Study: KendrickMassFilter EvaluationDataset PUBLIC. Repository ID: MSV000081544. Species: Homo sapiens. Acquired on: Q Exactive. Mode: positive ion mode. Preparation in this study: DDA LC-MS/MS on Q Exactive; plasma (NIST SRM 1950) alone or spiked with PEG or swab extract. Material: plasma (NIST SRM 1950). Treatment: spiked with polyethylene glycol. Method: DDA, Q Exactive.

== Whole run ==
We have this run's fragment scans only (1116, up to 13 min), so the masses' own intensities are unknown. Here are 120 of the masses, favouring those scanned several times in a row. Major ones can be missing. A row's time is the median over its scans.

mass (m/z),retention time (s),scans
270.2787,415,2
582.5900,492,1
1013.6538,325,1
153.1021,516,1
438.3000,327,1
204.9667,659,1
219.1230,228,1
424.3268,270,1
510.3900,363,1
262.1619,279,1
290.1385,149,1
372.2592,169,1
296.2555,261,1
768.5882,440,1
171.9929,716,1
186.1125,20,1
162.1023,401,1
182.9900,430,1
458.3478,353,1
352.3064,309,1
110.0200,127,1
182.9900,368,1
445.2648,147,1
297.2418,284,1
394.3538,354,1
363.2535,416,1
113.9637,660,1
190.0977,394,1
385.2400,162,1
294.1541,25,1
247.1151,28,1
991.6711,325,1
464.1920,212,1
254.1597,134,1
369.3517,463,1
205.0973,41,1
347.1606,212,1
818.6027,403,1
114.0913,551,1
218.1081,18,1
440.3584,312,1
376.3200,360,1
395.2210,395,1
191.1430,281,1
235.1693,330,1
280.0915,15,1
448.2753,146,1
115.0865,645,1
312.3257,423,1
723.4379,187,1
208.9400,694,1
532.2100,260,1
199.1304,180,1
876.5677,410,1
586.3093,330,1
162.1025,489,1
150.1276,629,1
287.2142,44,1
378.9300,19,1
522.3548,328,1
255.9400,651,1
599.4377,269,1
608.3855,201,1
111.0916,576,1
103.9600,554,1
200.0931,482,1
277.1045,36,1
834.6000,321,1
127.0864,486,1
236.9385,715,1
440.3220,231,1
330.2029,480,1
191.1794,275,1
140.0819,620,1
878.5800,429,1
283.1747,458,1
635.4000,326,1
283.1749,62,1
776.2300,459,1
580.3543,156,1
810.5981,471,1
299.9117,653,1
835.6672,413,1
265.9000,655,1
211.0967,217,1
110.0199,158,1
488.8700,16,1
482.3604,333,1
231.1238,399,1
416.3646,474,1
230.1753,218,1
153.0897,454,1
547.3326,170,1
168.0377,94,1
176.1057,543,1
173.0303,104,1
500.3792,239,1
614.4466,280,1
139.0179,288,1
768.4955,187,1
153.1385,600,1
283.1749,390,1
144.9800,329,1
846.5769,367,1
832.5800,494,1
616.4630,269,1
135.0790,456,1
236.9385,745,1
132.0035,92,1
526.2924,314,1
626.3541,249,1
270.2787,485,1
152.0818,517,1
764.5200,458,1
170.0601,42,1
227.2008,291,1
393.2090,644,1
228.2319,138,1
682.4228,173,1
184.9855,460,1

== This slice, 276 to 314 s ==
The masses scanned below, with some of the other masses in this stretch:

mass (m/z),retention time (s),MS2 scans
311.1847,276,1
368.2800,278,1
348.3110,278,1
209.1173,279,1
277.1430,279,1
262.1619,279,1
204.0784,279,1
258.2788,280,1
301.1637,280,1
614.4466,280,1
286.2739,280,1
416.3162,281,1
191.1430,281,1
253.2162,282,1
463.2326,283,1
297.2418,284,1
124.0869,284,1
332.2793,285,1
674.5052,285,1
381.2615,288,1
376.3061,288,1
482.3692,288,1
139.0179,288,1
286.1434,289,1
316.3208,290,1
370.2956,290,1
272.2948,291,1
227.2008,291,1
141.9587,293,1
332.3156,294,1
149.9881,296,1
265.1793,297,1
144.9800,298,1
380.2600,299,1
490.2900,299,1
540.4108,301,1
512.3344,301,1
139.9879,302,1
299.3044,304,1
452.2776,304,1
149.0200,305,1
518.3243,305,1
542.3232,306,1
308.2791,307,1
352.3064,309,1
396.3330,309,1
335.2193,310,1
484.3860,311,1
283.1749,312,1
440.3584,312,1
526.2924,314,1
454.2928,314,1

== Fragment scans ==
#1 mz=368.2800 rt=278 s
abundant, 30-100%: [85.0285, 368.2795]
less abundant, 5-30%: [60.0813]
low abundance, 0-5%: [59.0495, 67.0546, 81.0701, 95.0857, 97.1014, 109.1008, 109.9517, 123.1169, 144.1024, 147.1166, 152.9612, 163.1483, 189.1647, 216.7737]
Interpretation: Composition C21H38NO4+; not identified further. Confidence 1.00. Likely class: Fatty Acyls.
Peaks:
m/z 368.2795 precursor
m/z 85.0285 C4H5O2+
m/z 81.0701 C6H9+
m/z 60.0813 C3H10N+

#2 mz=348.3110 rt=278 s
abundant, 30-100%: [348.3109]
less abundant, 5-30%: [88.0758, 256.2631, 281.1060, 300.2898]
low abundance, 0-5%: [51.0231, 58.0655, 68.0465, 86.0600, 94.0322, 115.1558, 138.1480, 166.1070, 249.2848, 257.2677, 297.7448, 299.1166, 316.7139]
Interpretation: Composition C19H42NO4+; not identified further. Confidence 0.98.
Peaks:
m/z 348.3109 precursor
m/z 300.2898 C18H38NO2+ loss of CH4O2
m/z 256.2631 C16H34NO+ loss of C3H8O3
m/z 166.1070 C6H16NO4+
m/z 88.0758 C4H10NO+
m/z 86.0600 C4H8NO+
m/z 58.0655 C3H8N+
m/z 51.0231 C4H3+

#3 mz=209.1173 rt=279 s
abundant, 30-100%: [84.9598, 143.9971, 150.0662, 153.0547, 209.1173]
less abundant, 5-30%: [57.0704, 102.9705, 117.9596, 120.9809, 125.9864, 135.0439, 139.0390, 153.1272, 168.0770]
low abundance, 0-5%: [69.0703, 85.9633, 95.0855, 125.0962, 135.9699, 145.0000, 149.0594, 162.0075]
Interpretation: Composition C12H17O3+; not identified further. A better scan would help confirm this.

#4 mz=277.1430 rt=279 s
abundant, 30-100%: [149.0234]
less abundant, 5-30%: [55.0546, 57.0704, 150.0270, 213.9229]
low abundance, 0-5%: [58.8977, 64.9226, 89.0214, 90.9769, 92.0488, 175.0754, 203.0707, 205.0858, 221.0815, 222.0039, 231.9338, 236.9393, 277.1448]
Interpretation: Ion C16H21O4+, likely [M+H]+ of C16H20O4; structure open. Confidence 0.71.
Possible structures for C16H20O4 [M+H]+ (probability):
Phthalic acid, isobutyl 2-methylallyl ester, C=C(C)COC(=O)c1ccccc1C(=O)OCC(C)C 0.09
C=C(C)COC(=O)c1ccccc1C(=O)OCCCC (in silico) 0.04
other 0.87
Peaks:
m/z 277.1448 precursor
m/z 221.0815 C12H13O4+ loss of C4H8
m/z 203.0707 C12H11O3+ loss of C4H10O
m/z 175.0754 C11H11O2+
m/z 149.0234 C8H5O3+
m/z 57.0704 C4H9+
m/z 55.0546 C4H7+

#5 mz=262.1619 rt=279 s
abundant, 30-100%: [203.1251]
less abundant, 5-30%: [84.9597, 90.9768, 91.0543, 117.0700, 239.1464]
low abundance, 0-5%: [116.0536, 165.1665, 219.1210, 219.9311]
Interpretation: Low-mass fragments fit 117.0700 C9H9+, 91.0543 C7H7+. No formula scored well. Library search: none.

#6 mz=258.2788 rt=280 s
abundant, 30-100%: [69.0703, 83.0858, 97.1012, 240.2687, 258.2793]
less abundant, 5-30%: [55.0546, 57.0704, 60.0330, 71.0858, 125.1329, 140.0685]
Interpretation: Ion C16H36NO+, likely [M+H]+ of C16H35NO; structure open. Confidence 0.97.
Possible structures for C16H35NO [M+H]+ (probability):
1-aminohexadecan-2-ol, CCCCCCCCCCCCCCC(O)CN 0.13
CCCCCCCCCCCCC(O)CCCN (in silico) 0.03
other 0.84
Peaks:
m/z 258.2793 precursor
m/z 240.2687 C16H34N+ loss of H2O
m/z 125.1329 C9H17+
m/z 97.1012 C7H13+
m/z 83.0858 C6H11+
m/z 71.0858 C5H11+
m/z 69.0703 C5H9+
m/z 57.0704 C4H9+
m/z 55.0546 C4H7+

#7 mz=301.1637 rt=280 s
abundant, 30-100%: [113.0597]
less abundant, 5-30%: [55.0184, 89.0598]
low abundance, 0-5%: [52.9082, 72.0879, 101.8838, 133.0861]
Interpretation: Ion C15H25O6+, likely [M+H]+ of C15H24O6; structure open. Confidence 0.84.
Possible structures for C15H24O6 [M+H]+ (probability):
2-[2-(2-prop-2-enoyloxypropoxy)propoxy]propyl prop-2-enoate, C=CC(=O)OCC(C)OCC(C)OCC(C)OC(=O)C=C 0.33
C=CC(=O)OCC(C)OCC(C)OC(C)COC(=O)C=C 0.12
C=CC(=O)OC(C)COCC(C)OCC(C)OC(=O)C=C 0.10
3-[3-(3-prop-2-enoyloxypropoxy)propoxy]propyl prop-2-enoate, C=CC(=O)OCCCOCCCOCCCOC(=O)C=C 0.03
other 0.42
Peaks:
m/z 133.0861 C6H13O3+
m/z 113.0597 C6H9O2+
m/z 89.0598 C4H9O2+
m/z 55.0184 C3H3O+

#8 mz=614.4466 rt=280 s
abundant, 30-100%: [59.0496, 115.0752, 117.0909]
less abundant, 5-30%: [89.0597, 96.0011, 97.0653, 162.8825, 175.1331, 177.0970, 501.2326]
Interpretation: Ion C30H64NO11+, likely [M+NH4]+ of C30H60O11; structure open. Confidence 0.94.
Possible structures for C30H60O11 [M+NH4]+ (probability):
CC(O)COC(C)COC(C)COC(C)COC(C)COC(C)COC(C)COC(C)COC(C)COCC1CO1 (in silico) 0.16
CC(CO)OCC(C)OCC(C)OCC(C)OCC(C)OCC(C)OCC(C)OCC(C)OCC(C)OCC1CO1 (in silico) 0.06
other 0.78
Peaks:
m/z 175.1331 C9H19O3+
m/z 117.0909 C6H13O2+
m/z 115.0752 C6H11O2+
m/z 97.0653 C6H9O+
m/z 89.0597 C4H9O2+
m/z 59.0496 C3H7O+

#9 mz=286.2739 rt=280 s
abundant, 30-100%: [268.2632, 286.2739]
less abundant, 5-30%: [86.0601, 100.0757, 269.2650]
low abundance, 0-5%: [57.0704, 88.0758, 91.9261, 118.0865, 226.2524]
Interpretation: Ion C17H36NO2+, likely [M+H]+ of C17H35NO2; structure open. Confidence 0.89.
Peaks:
m/z 286.2739 precursor
m/z 268.2632 C17H34NO+ loss of H2O
m/z 100.0757 C5H10NO+
m/z 86.0601 C4H8NO+

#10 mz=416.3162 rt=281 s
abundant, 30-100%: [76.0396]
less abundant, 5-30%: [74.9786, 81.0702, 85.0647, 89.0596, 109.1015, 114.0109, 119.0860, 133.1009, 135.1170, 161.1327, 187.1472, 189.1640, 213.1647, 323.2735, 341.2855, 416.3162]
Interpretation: Composition C26H42NO3+; not identified further. Confidence 1.00.
Peaks:
m/z 416.3162 precursor
m/z 341.2855 C24H37O+ loss of C2H5NO2
m/z 323.2735 C24H35+ loss of C2H7NO3
m/z 213.1647 C16H21+
m/z 189.1640 C14H21+
m/z 161.1327 C12H17+
m/z 135.1170 C10H15+
m/z 133.1009 C10H13+
m/z 119.0860 C9H11+
m/z 109.1015 C8H13+
m/z 85.0647 C5H9O+
m/z 81.0702 C6H9+
m/z 76.0396 C2H6NO2+

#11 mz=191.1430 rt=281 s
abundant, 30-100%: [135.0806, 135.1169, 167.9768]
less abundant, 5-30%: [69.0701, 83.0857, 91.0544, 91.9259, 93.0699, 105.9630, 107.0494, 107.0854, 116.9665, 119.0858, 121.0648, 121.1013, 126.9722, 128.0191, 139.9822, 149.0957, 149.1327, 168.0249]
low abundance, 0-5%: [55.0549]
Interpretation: Composition C13H19O+; not identified further. Confidence 0.96.
Peaks:
m/z 149.1327 C11H17+ loss of C2H2O
m/z 149.0957 C10H13O+ loss of C3H6
m/z 135.1169 C10H15+ loss of C3H4O
m/z 135.0806 C9H11O+ loss of C4H8
m/z 121.1013 C9H13+ loss of C4H6O
m/z 121.0648 C8H9O+ loss of C5H10
m/z 119.0858 C9H11+ loss of C4H8O
m/z 107.0854 C8H11+ loss of C5H8O
m/z 107.0494 C7H7O+ loss of C6H12
m/z 93.0699 C7H9+ loss of C6H10O
m/z 91.0544 C7H7+
m/z 83.0857 C6H11+
m/z 69.0701 C5H9+
m/z 55.0549 C4H7+

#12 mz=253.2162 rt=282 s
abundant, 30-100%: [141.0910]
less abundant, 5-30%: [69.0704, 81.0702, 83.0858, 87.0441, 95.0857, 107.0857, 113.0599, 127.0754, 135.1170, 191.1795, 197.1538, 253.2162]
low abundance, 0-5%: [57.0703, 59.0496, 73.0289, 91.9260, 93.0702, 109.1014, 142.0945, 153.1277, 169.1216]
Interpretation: Composition C16H29O2+; not identified further. Confidence 0.99.
Peaks:
m/z 253.2162 precursor
m/z 197.1538 C12H21O2+ loss of C4H8
m/z 191.1795 C14H23+ loss of C2H6O2
m/z 141.0910 C8H13O2+
m/z 135.1170 C10H15+
m/z 127.0754 C7H11O2+
m/z 113.0599 C6H9O2+
m/z 107.0857 C8H11+
m/z 95.0857 C7H11+
m/z 93.0702 C7H9+
m/z 87.0441 C4H7O2+
m/z 83.0858 C6H11+
m/z 81.0702 C6H9+
m/z 69.0704 C5H9+

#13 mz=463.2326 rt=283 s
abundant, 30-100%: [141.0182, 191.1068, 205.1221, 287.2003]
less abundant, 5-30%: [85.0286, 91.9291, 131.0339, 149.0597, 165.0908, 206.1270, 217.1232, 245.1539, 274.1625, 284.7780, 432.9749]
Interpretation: Composition C25H35O8+; not identified further. Confidence 0.98.
Peaks:
m/z 287.2003 C19H27O2+
m/z 245.1539 C16H21O2+
m/z 217.1232 C14H17O2+
m/z 205.1221 C13H17O2+
m/z 191.1068 C12H15O2+
m/z 165.0908 C10H13O2+
m/z 149.0597 C9H9O2+
m/z 141.0182 C6H5O4+
m/z 131.0339 C5H7O4+
m/z 85.0286 C4H5O2+

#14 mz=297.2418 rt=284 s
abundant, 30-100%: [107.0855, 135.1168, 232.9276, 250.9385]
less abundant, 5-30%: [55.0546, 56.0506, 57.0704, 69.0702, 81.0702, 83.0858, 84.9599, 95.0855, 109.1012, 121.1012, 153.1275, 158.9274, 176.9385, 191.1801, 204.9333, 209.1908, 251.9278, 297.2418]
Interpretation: Ion formula probably C18H33O3+. Confidence 0.65.
Peaks:
m/z 297.2418 precursor
m/z 209.1908 C14H25O+ loss of C4H8O2
m/z 191.1801 C14H23+
m/z 153.1275 C10H17O+
m/z 135.1168 C10H15+
m/z 121.1012 C9H13+
m/z 109.1012 C8H13+
m/z 107.0855 C8H11+
m/z 95.0855 C7H11+
m/z 83.0858 C6H11+
m/z 81.0702 C6H9+
m/z 69.0702 C5H9+
m/z 57.0704 C4H9+
m/z 55.0546 C4H7+

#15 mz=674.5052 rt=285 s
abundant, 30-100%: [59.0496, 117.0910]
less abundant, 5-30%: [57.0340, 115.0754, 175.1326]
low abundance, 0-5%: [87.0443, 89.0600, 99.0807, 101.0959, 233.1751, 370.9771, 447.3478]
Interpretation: [M+NH4]+ of C33H68O12: PPG (11), CC(O)COC(C)COC(C)COC(C)COC(C)COC(C)COC(C)COC(C)COC(C)COC(C)COC(C)CO. Confidence 0.94.
Possible structures for C33H68O12 [M+NH4]+ (probability):
PPG (11), CC(O)COC(C)COC(C)COC(C)COC(C)COC(C)COC(C)COC(C)COC(C)COC(C)COC(C)CO 0.94
other 0.06
Peaks:
m/z 233.1751 C12H25O4+
m/z 175.1326 C9H19O3+
m/z 117.0910 C6H13O2+
m/z 115.0754 C6H11O2+
m/z 59.0496 C3H7O+
m/z 57.0340 C3H5O+

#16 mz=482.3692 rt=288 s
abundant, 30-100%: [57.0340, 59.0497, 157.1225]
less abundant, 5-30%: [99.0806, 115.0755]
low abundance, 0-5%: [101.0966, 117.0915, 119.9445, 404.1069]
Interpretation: Ion C24H52NO8+, likely [M+NH4]+ of C24H48O8; structure open. Confidence 0.87.
Possible structures for C24H48O8 [M+NH4]+ (probability):
C=CCOCC(C)OCC(C)OCC(C)OCC(C)OCC(C)OCC(C)OCC(C)O (in silico) 0.22
other 0.78
Peaks:
m/z 157.1225 C9H17O2+
m/z 117.0915 C6H13O2+
m/z 115.0755 C6H11O2+
m/z 101.0966 C6H13O+
m/z 99.0806 C6H11O+
m/z 59.0497 C3H7O+
m/z 57.0340 C3H5O+

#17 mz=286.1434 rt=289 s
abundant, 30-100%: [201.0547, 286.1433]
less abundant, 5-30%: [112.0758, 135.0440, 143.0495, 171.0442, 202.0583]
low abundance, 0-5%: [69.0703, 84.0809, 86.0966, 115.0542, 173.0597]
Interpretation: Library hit: Piperine; C17H19NO3; [M+H]+; O=C(C=CC=Cc1ccc2c(c1)OCO2)N1CCCCC1.
Peaks:
m/z 286.1433 precursor
m/z 201.0547 C12H9O3+ from *C(=O)C=CC=Cc1ccc2c(c1)OCO2
m/z 173.0597 C11H9O2+ from *C=CC=Cc1ccc2c(c1)OCO2
m/z 171.0442 C11H7O2+
m/z 143.0495 C10H7O+
m/z 135.0440 C8H7O2+
m/z 115.0542 C9H7+
m/z 112.0758 C6H10NO+ from *C(=O)N1CCCCC1
m/z 86.0966 C5H12N+ from *N1CCCCC1
m/z 84.0809 C5H10N+ tetrahydropyridinium (piperidine type)

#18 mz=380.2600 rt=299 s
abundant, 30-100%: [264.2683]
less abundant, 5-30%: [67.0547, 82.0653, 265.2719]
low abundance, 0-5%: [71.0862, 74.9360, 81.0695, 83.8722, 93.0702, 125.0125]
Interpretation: Low-mass fragments fit 82.0653 C5H8N+, 67.0547 C5H7+. No formula scored well. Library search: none.

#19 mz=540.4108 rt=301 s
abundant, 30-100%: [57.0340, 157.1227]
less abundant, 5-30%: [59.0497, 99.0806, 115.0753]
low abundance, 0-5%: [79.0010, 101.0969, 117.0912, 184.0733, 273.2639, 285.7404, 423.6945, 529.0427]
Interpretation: Ion C27H58NO9+, likely [M+NH4]+ of C27H54O9; structure open. Confidence 0.87.
Possible structures for C27H54O9 [M+NH4]+ (probability):
C=CCOCC(C)OCC(C)OCC(C)OCC(C)OCC(C)OCC(C)OCC(C)OCC(C)O (in silico) 0.19
C=CCOC(C)COC(C)COC(C)COC(C)COC(C)COC(C)COC(C)COC(C)CO (in silico) 0.03
other 0.78
Peaks:
m/z 157.1227 C9H17O2+
m/z 115.0753 C6H11O2+
m/z 101.0969 C6H13O+
m/z 99.0806 C6H11O+
m/z 59.0497 C3H7O+
m/z 57.0340 C3H5O+

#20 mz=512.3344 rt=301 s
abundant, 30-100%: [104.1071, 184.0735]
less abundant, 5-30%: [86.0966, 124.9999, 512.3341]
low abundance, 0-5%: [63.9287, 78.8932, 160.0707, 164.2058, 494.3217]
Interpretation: Tentatively the lipid LPC 16:0;O (C24H50NO8P, [M+H]+). Confidence 0.99.
Peaks:
m/z 512.3341 precursor
m/z 184.0735 C5H15NO4P+
m/z 124.9999 C2H6O4P+
m/z 104.1071 C5H14NO+
m/z 86.0966 C5H12N+

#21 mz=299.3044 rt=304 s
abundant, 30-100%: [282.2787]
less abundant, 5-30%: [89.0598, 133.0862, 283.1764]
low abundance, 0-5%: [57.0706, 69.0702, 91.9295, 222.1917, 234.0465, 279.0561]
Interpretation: Ion C18H39N2O+, likely [M+H]+ of C18H38N2O; structure open. Confidence 0.81.
Possible structures for C18H38N2O [M+H]+ (probability):
N-(2-aminoethyl)hexadecanamide, CCCCCCCCCCCCCCCC(=O)NCCN 0.27
CCCCCCCCCCCCCCC(=O)NCCCN (in silico) 0.08
other 0.65
Peaks:
m/z 282.2787 C18H36NO+ loss of NH3
m/z 69.0702 C5H9+

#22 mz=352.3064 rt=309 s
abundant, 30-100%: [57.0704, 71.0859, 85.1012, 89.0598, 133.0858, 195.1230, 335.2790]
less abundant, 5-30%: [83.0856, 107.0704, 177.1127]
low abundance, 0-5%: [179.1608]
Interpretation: [M+NH4]+ of C18H38O5; a weak lead is 2-[2-[2-(2-decoxyethoxy)ethoxy]ethoxy]ethanol, CCCCCCCCCCOCCOCCOCCOCCO or something close to it. Confidence 0.61.
Peaks:
m/z 335.2790 C18H39O5+ loss of NH3
m/z 195.1230 C8H19O5+
m/z 107.0704 C4H11O3+
m/z 85.1012 C6H13+
m/z 83.0856 C6H11+
m/z 71.0859 C5H11+
m/z 57.0704 C4H9+

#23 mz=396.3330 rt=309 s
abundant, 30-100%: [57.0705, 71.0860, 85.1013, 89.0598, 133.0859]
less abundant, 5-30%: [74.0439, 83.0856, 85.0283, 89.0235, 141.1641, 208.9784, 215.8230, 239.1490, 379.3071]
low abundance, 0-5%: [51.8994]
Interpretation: [M+NH4]+ of C20H42O6; a weak lead is 2-[2-[2-[2-(2-decoxyethoxy)ethoxy]ethoxy]ethoxy]ethanol, CCCCCCCCCCOCCOCCOCCOCCOCCO or something close to it. Confidence 0.51.
Peaks:
m/z 379.3071 C20H43O6+ loss of NH3
m/z 239.1490 C10H23O6+
m/z 141.1641 C10H21+
m/z 133.0859 C6H13O3+
m/z 89.0598 C4H9O2+
m/z 89.0235 C3H5O3+
m/z 85.1013 C6H13+
m/z 85.0283 C4H5O2+
m/z 83.0856 C6H11+
m/z 71.0860 C5H11+
m/z 57.0705 C4H9+

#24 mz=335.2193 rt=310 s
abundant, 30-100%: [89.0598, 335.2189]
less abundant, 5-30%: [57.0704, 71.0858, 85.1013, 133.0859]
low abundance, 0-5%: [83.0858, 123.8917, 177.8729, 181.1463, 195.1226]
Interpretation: Ion formula probably C18H32NaO4+. Confidence 0.51.
Peaks:
m/z 335.2189 precursor
m/z 85.1013 C6H13+
m/z 83.0858 C6H11+
m/z 71.0858 C5H11+
m/z 57.0704 C4H9+

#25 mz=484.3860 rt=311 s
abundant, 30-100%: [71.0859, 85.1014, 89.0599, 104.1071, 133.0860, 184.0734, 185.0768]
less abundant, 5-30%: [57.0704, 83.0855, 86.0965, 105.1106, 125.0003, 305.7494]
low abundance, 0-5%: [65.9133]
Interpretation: Low-mass fragments fit 133.0860 C6H13O3+, 104.1071 C5H14NO+, 89.0599 C4H9O2+, 86.0965 C5H12N+, 85.1014 C6H13+, 83.0855 C6H11+, 71.0859 C5H11+, 57.0704 C4H9+. No formula scored well. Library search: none.

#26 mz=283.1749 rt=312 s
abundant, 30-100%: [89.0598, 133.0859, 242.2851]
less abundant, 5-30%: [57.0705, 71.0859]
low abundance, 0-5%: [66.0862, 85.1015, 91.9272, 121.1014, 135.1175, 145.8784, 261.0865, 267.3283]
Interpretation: [M+H]+ of C12H26O7; probably Hexaethylene glycol, OCCOCCOCCOCCOCCOCCO or a near isomer. Confidence 0.88.
Possible structures for C12H26O7 [M+H]+ (probability):
Hexaethylene glycol, OCCOCCOCCOCCOCCOCCO 0.45
other 0.55
Peaks:
m/z 133.0859 C6H13O3+
m/z 121.1014 C9H13+
m/z 89.0598 C4H9O2+
m/z 71.0859 C5H11+
m/z 57.0705 C4H9+

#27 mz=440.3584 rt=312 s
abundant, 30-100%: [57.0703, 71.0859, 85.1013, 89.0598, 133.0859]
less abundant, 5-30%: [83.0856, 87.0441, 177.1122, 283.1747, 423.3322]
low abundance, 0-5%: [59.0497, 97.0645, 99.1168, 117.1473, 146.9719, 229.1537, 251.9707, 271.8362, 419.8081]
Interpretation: [M+NH4]+ of C22H46O7; a weak lead is CCCCCCCCCCOCCOCCOCCOCCOCCOCCO or something close to it. Confidence 0.63.
Peaks:
m/z 423.3322 C22H47O7+ loss of NH3
m/z 283.1747 C12H27O7+
m/z 177.1122 C8H17O4+
m/z 133.0859 C6H13O3+
m/z 99.1168 C7H15+
m/z 89.0598 C4H9O2+
m/z 87.0441 C4H7O2+
m/z 85.1013 C6H13+
m/z 83.0856 C6H11+
m/z 71.0859 C5H11+
m/z 57.0703 C4H9+

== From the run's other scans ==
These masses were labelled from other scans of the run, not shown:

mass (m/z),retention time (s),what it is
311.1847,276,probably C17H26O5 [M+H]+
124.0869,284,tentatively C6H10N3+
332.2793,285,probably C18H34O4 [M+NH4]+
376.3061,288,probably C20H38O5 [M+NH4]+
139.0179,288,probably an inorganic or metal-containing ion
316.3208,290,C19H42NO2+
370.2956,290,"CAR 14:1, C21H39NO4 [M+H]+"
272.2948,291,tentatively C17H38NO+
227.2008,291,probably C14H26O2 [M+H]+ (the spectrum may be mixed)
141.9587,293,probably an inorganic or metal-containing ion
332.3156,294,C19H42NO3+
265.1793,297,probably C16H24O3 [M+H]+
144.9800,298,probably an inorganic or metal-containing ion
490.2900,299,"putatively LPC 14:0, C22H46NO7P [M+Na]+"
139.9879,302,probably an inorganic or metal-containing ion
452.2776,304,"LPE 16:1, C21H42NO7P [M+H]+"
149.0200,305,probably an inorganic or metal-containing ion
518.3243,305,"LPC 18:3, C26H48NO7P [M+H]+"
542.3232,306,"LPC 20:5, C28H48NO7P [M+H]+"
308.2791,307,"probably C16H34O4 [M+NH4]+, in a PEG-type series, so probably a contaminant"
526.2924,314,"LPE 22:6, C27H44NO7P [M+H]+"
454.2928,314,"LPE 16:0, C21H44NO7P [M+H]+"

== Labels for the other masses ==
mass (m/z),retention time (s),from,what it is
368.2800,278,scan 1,C21H38NO4+
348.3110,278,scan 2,C19H42NO4+
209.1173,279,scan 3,probably C12H17O3+
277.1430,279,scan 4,probably C16H20O4 [M+H]+
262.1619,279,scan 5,unlabelled
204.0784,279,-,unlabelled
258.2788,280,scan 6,probably C16H35NO [M+H]+
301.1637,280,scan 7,probably C15H24O6 [M+H]+
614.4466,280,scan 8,probably C30H60O11 [M+NH4]+
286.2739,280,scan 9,probably C17H35NO2 [M+H]+
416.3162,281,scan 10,C26H42NO3+
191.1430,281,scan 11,C13H19O+
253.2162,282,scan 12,C16H29O2+
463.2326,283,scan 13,C25H35O8+
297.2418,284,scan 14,tentatively C18H33O3+
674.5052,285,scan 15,"PPG (11), C33H68O12 [M+NH4]+, usually a lab contaminant"
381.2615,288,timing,probably [M+Na]+ of the molecule that gives 376.3061 (C20H38O5)
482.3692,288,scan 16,probably C24H48O8 [M+NH4]+
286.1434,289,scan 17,"putatively Piperine, C17H19NO3 [M+H]+"
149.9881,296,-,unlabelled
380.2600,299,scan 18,unlabelled
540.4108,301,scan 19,probably C27H54O9 [M+NH4]+
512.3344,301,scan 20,"tentatively LPC 16:0;O, C24H50NO8P [M+H]+"
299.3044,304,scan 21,probably C18H38N2O [M+H]+
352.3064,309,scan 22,"tentatively 2-[2-[2-(2-decoxyethoxy)ethoxy]ethoxy]ethanol or an isomer, C18H38O5 [M+NH4]+, usually a lab contaminant"
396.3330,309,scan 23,"tentatively 2-[2-[2-[2-(2-decoxyethoxy)ethoxy]ethoxy]ethoxy]ethanol or an isomer, C20H42O6 [M+NH4]+, usually a lab contaminant"
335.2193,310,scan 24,tentatively C18H32NaO4+
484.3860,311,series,"likely an ethoxylated polymer, in a series 44.026 Da apart in neutral mass"
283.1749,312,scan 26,"likely Hexaethylene glycol or an isomer, C12H26O7 [M+H]+, usually a lab contaminant"
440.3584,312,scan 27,"tentatively CCCCCCCCCCOCCOCCOCCOCCOCCOCCO or an isomer, C22H46O7 [M+NH4]+, usually a lab contaminant"

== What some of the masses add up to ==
- At 288 s, 2 masses probably come from one molecule, C20H38O5: 376.3061 [M+NH4]+ and 381.2615 [M+Na]+.